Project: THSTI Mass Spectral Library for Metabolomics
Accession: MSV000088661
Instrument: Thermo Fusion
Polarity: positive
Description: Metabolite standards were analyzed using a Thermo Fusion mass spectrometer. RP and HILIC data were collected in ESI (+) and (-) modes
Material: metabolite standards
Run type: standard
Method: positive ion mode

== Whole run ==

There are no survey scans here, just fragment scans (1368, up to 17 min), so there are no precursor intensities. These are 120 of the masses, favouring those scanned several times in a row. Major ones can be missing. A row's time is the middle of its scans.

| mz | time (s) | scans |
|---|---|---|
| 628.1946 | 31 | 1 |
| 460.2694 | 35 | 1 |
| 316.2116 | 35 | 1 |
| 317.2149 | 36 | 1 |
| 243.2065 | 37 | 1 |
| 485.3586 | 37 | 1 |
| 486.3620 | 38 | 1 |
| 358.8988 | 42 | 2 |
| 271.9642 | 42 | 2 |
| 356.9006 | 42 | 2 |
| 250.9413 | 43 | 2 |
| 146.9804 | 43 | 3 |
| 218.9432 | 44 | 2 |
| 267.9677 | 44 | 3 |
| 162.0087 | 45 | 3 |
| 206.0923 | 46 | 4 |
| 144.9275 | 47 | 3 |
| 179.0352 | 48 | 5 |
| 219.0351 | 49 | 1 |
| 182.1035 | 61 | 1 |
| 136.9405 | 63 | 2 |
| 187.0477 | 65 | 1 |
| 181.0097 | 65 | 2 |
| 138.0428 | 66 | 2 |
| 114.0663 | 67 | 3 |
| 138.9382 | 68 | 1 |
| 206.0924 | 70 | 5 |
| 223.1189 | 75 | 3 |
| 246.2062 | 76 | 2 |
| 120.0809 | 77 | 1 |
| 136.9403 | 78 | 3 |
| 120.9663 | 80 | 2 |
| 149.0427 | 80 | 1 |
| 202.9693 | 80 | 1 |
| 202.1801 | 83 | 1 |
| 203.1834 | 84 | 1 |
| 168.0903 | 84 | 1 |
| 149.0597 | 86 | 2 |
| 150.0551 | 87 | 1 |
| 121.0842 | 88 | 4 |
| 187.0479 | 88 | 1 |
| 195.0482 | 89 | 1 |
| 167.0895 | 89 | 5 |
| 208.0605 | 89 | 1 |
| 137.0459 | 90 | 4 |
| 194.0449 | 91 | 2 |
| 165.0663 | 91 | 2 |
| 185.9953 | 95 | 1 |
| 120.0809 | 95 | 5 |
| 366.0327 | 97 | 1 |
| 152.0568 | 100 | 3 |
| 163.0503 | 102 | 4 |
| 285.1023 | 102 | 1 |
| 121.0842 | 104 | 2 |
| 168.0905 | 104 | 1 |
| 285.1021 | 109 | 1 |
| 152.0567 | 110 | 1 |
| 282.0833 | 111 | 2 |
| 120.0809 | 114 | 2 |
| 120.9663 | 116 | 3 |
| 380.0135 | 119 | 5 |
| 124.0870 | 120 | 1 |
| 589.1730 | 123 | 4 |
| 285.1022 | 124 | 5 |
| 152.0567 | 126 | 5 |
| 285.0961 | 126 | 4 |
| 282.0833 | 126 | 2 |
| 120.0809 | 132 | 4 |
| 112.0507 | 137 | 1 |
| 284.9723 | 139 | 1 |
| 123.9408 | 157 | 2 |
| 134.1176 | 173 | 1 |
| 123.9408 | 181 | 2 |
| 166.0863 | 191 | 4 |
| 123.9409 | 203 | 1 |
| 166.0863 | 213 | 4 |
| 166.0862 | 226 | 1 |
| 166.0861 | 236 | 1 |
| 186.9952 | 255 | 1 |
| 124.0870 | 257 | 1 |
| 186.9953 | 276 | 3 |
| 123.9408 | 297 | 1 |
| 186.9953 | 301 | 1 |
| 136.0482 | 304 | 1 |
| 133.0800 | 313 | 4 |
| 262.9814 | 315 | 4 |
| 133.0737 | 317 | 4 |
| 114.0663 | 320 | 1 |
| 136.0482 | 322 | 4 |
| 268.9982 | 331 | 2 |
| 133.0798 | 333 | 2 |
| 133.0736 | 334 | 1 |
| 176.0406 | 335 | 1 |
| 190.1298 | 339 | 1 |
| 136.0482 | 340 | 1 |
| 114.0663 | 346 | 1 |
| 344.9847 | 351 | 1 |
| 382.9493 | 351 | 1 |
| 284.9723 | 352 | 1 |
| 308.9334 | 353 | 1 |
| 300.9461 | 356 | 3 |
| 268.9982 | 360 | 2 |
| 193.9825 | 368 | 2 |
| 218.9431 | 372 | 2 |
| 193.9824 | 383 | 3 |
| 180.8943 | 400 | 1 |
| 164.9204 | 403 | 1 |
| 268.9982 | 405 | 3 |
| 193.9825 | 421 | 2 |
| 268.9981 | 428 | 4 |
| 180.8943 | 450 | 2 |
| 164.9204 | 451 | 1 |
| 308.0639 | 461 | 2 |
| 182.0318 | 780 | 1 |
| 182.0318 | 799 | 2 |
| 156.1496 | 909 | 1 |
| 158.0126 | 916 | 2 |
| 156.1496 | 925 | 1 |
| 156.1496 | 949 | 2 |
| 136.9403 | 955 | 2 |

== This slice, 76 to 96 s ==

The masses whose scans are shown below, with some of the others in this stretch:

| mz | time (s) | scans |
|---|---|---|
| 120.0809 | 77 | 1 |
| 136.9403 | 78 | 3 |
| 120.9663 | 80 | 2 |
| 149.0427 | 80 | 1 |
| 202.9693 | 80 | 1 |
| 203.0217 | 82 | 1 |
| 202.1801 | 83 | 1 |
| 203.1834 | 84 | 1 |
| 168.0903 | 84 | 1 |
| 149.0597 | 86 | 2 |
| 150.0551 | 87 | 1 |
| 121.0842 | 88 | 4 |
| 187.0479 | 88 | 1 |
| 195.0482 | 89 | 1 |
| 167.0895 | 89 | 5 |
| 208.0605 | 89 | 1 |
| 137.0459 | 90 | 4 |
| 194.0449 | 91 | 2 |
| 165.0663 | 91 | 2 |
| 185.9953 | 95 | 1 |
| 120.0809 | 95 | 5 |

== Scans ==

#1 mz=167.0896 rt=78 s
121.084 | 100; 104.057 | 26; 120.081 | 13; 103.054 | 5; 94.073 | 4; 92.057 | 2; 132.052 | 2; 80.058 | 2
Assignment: Ion formula C9H12NO2+; adduct and structure open. What was isolated is the M+1 isotope of that ion.

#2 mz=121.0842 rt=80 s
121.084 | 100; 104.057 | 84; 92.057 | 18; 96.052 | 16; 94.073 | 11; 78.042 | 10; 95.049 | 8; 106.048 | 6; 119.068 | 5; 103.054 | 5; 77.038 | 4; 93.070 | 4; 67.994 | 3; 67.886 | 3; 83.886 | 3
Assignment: Ion formula C8H10N+; adduct and structure open. What was isolated is the M+1 isotope of that ion.

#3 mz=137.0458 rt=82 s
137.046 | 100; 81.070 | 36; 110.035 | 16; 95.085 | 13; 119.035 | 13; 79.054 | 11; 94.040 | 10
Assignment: [M+H]+ of C5H4N4O; best candidate, uncertain: Hypoxanthine, Oc1ncnc2nc[nH]c12.

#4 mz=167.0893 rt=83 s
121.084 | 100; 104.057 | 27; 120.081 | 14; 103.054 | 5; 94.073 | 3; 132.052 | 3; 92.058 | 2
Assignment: Tentative composition C9H12NO2+. What was isolated is the M+1 isotope of that ion.

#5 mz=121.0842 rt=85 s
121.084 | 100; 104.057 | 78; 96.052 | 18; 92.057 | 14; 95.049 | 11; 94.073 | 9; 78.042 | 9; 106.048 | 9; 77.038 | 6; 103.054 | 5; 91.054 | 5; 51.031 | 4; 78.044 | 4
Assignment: Ion formula C8H10N+; adduct and structure open. What was isolated is the M+1 isotope of that ion.

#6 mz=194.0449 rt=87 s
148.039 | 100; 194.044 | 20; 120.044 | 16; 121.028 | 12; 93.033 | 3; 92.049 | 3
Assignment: Ion C9H8NO4+, likely [M+H]+ of C9H7NO4; structure open.
Annotated peaks: 120.044: C7H6NO+ (C2H2O3 lost); 121.028: C7H5O2+ (C2H3NO2 lost); 148.039: C8H6NO2+ (CH2O2 lost); 194.044: precursor
Chance of each structure for C9H7NO4 [M+H]+: 5,6-Dihydroxy-1H-indole-2-carboxylic acid, O=C(O)c1cc2cc(O)c(O)cc2[nH]1, p=0.38; none of these, p=0.62

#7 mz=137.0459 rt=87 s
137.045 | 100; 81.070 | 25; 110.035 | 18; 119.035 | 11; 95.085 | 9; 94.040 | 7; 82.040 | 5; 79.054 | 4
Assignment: [M+H]+ of C5H4N4O; best candidate, uncertain: Hypoxanthine, Oc1ncnc2nc[nH]c12.
Annotated peaks: 82.040: C3H4N3+ (C2HNO lost); 94.040: C4H4N3+ (HNCO lost); 110.035: C4H4N3O+ (HCN lost); 119.035: C5H3N4+ (H2O lost); 137.045: precursor
Chance of each structure for C5H4N4O [M+H]+: Hypoxanthine, Oc1ncnc2nc[nH]c12, p=0.67; Allopurinol, Oc1ncnc2n[nH]cc12, p=0.07; none of these, p=0.26

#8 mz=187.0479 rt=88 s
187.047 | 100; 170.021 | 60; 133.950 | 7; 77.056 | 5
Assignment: Ion C8H8N2NaO2+, likely [M+Na]+ of C8H8N2O2; structure open. Another ion of the same compound would help confirm this.
Annotated peaks: 170.021: C8H5NNaO2+ (NH3 lost); 187.047: precursor

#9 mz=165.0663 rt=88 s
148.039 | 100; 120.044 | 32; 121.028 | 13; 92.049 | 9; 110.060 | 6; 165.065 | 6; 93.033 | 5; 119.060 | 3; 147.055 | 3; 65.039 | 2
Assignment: Appears at about the same time as scan 8, and the two masses fit one molecule, C8H8N2O2, as [M+Na]+ there and [M+H]+ here. So this ion is probably C8H9N2O2+.
Annotated peaks: 92.049: C6H6N+ (C2H3NO2 lost); 93.033: C6H5O+ (C2H4N2O lost); 110.060: C6H8NO+ (C2HNO lost); 120.044: C7H6NO+ (CH3NO lost); 121.028: C7H5O2+ (CH4N2 lost); 148.039: C8H6NO2+ (NH3 lost); 165.065: precursor

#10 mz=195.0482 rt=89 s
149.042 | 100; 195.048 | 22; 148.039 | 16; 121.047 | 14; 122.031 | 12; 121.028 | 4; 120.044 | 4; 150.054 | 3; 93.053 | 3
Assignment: Ion formula C9H8NO4+; adduct and structure open. What was isolated is the M+1 isotope of that ion.

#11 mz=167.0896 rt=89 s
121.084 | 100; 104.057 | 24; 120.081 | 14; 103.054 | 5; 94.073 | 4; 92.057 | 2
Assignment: Ion formula C9H12NO2+; adduct and structure open. What was isolated is the M+1 isotope of that ion.

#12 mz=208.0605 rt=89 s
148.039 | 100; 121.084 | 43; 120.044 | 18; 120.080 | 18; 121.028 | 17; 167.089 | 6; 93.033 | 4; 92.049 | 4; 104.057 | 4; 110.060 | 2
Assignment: Ion formula C10H10NO4+; adduct and structure open.
Annotated peaks: 93.033: C6H5O+; 120.044: C7H6NO+ (C3H4O3 lost); 120.080: C8H10N+ (C2O4 lost); 121.028: C7H5O2+ (C3H5NO2 lost); 148.039: C8H6NO2+ (C2H4O2 lost)
Chance of each structure for C10H9NO4 [M+H]+: (3-oxo-4H-1,4-benzoxazin-2-yl) acetate, CC(=O)OC1Oc2ccccc2NC1=O, p=0.13; 2-(2-oxo-3,4-dihydro-1,4-benzoxazin-3-yl)acetic acid, O=C(O)CC1Nc2ccccc2OC1=O, p=0.06; 2-(5-hydroxy-3-oxo-1,2-dihydroisoindol-1-yl)acetic acid, O=C(O)CC1NC(=O)c2cc(O)ccc21, p=0.04; none of these, p=0.77

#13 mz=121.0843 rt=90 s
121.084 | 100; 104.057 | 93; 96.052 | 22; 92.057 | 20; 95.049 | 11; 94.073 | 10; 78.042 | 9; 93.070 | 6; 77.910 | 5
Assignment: Tentative composition C8H10N+. What was isolated is the M+1 isotope of that ion.

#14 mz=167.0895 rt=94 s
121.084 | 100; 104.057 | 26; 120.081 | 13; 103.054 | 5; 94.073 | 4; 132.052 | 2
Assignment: Ion formula C9H12NO2+; adduct and structure open. What was isolated is the M+1 isotope of that ion.

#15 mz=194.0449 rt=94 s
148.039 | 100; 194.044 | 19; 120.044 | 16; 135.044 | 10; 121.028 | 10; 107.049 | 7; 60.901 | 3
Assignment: Ion C9H8NO4+, likely [M+H]+ of C9H7NO4; structure open.
Annotated peaks: 107.049: C7H7O+ (C2HNO3 lost); 120.044: C7H6NO+ (C2H2O3 lost); 121.028: C7H5O2+ (C2H3NO2 lost); 135.044: C8H7O2+ (CHNO2 lost); 148.039: C8H6NO2+ (CH2O2 lost); 194.044: precursor
Chance of each structure for C9H7NO4 [M+H]+: 5,6-Dihydroxy-1H-indole-2-carboxylic acid, O=C(O)c1cc2cc(O)c(O)cc2[nH]1, p=0.38; none of these, p=0.62

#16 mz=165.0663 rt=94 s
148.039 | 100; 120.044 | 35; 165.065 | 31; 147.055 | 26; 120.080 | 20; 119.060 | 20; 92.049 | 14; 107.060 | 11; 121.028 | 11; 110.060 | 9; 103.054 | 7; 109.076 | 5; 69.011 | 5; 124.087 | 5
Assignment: Comes out with scan 8, and together they fit one molecule, C8H8N2O2, as [M+Na]+ there and [M+H]+ here. The ion is then C8H9N2O2+.
Annotated peaks: 92.049: C6H6N+ (C2H3NO2 lost); 107.060: C6H7N2+ (C2H2O2 lost); 109.076: C6H9N2+ (C2O2 lost); 110.060: C6H8NO+ (C2HNO lost); 119.060: C7H7N2+ (CH2O2 lost); 120.044: C7H6NO+ (CH3NO lost); 121.028: C7H5O2+ (CH4N2 lost); 147.055: C8H7N2O+ (H2O lost); 148.039: C8H6NO2+ (NH3 lost); 165.065: precursor

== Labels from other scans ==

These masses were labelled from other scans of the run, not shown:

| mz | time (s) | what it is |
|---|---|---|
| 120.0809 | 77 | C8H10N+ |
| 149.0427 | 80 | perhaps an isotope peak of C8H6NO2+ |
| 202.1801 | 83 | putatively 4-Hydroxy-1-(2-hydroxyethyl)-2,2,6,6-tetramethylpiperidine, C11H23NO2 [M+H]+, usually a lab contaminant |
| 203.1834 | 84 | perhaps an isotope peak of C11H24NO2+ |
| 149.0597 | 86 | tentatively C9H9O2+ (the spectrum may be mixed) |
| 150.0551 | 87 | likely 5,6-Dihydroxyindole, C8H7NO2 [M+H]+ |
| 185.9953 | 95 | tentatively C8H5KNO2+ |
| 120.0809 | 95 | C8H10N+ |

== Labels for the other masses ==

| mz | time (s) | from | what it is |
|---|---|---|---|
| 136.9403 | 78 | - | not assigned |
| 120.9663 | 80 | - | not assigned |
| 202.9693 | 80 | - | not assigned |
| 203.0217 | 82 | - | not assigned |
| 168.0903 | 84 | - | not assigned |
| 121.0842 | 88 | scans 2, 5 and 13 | perhaps an isotope peak of C8H10N+ |
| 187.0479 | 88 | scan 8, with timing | probably [M+Na]+ of the molecule that gives 165.0663 (C8H8N2O2) |
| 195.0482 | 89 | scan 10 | perhaps an isotope peak of C9H8NO4+ |
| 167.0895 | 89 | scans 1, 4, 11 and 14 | perhaps an isotope peak of C9H12NO2+ |
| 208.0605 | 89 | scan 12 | C10H10NO4+ |
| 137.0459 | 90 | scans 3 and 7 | tentatively Hypoxanthine, C5H4N4O [M+H]+ |
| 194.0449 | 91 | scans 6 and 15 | probably C9H7NO4 [M+H]+ |
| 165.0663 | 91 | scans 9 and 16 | probably C8H8N2O2 [M+H]+ |

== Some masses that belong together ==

- At 91 s, 2 masses probably come from one molecule, C8H8N2O2: 165.0663 [M+H]+ and 187.0479 [M+Na]+.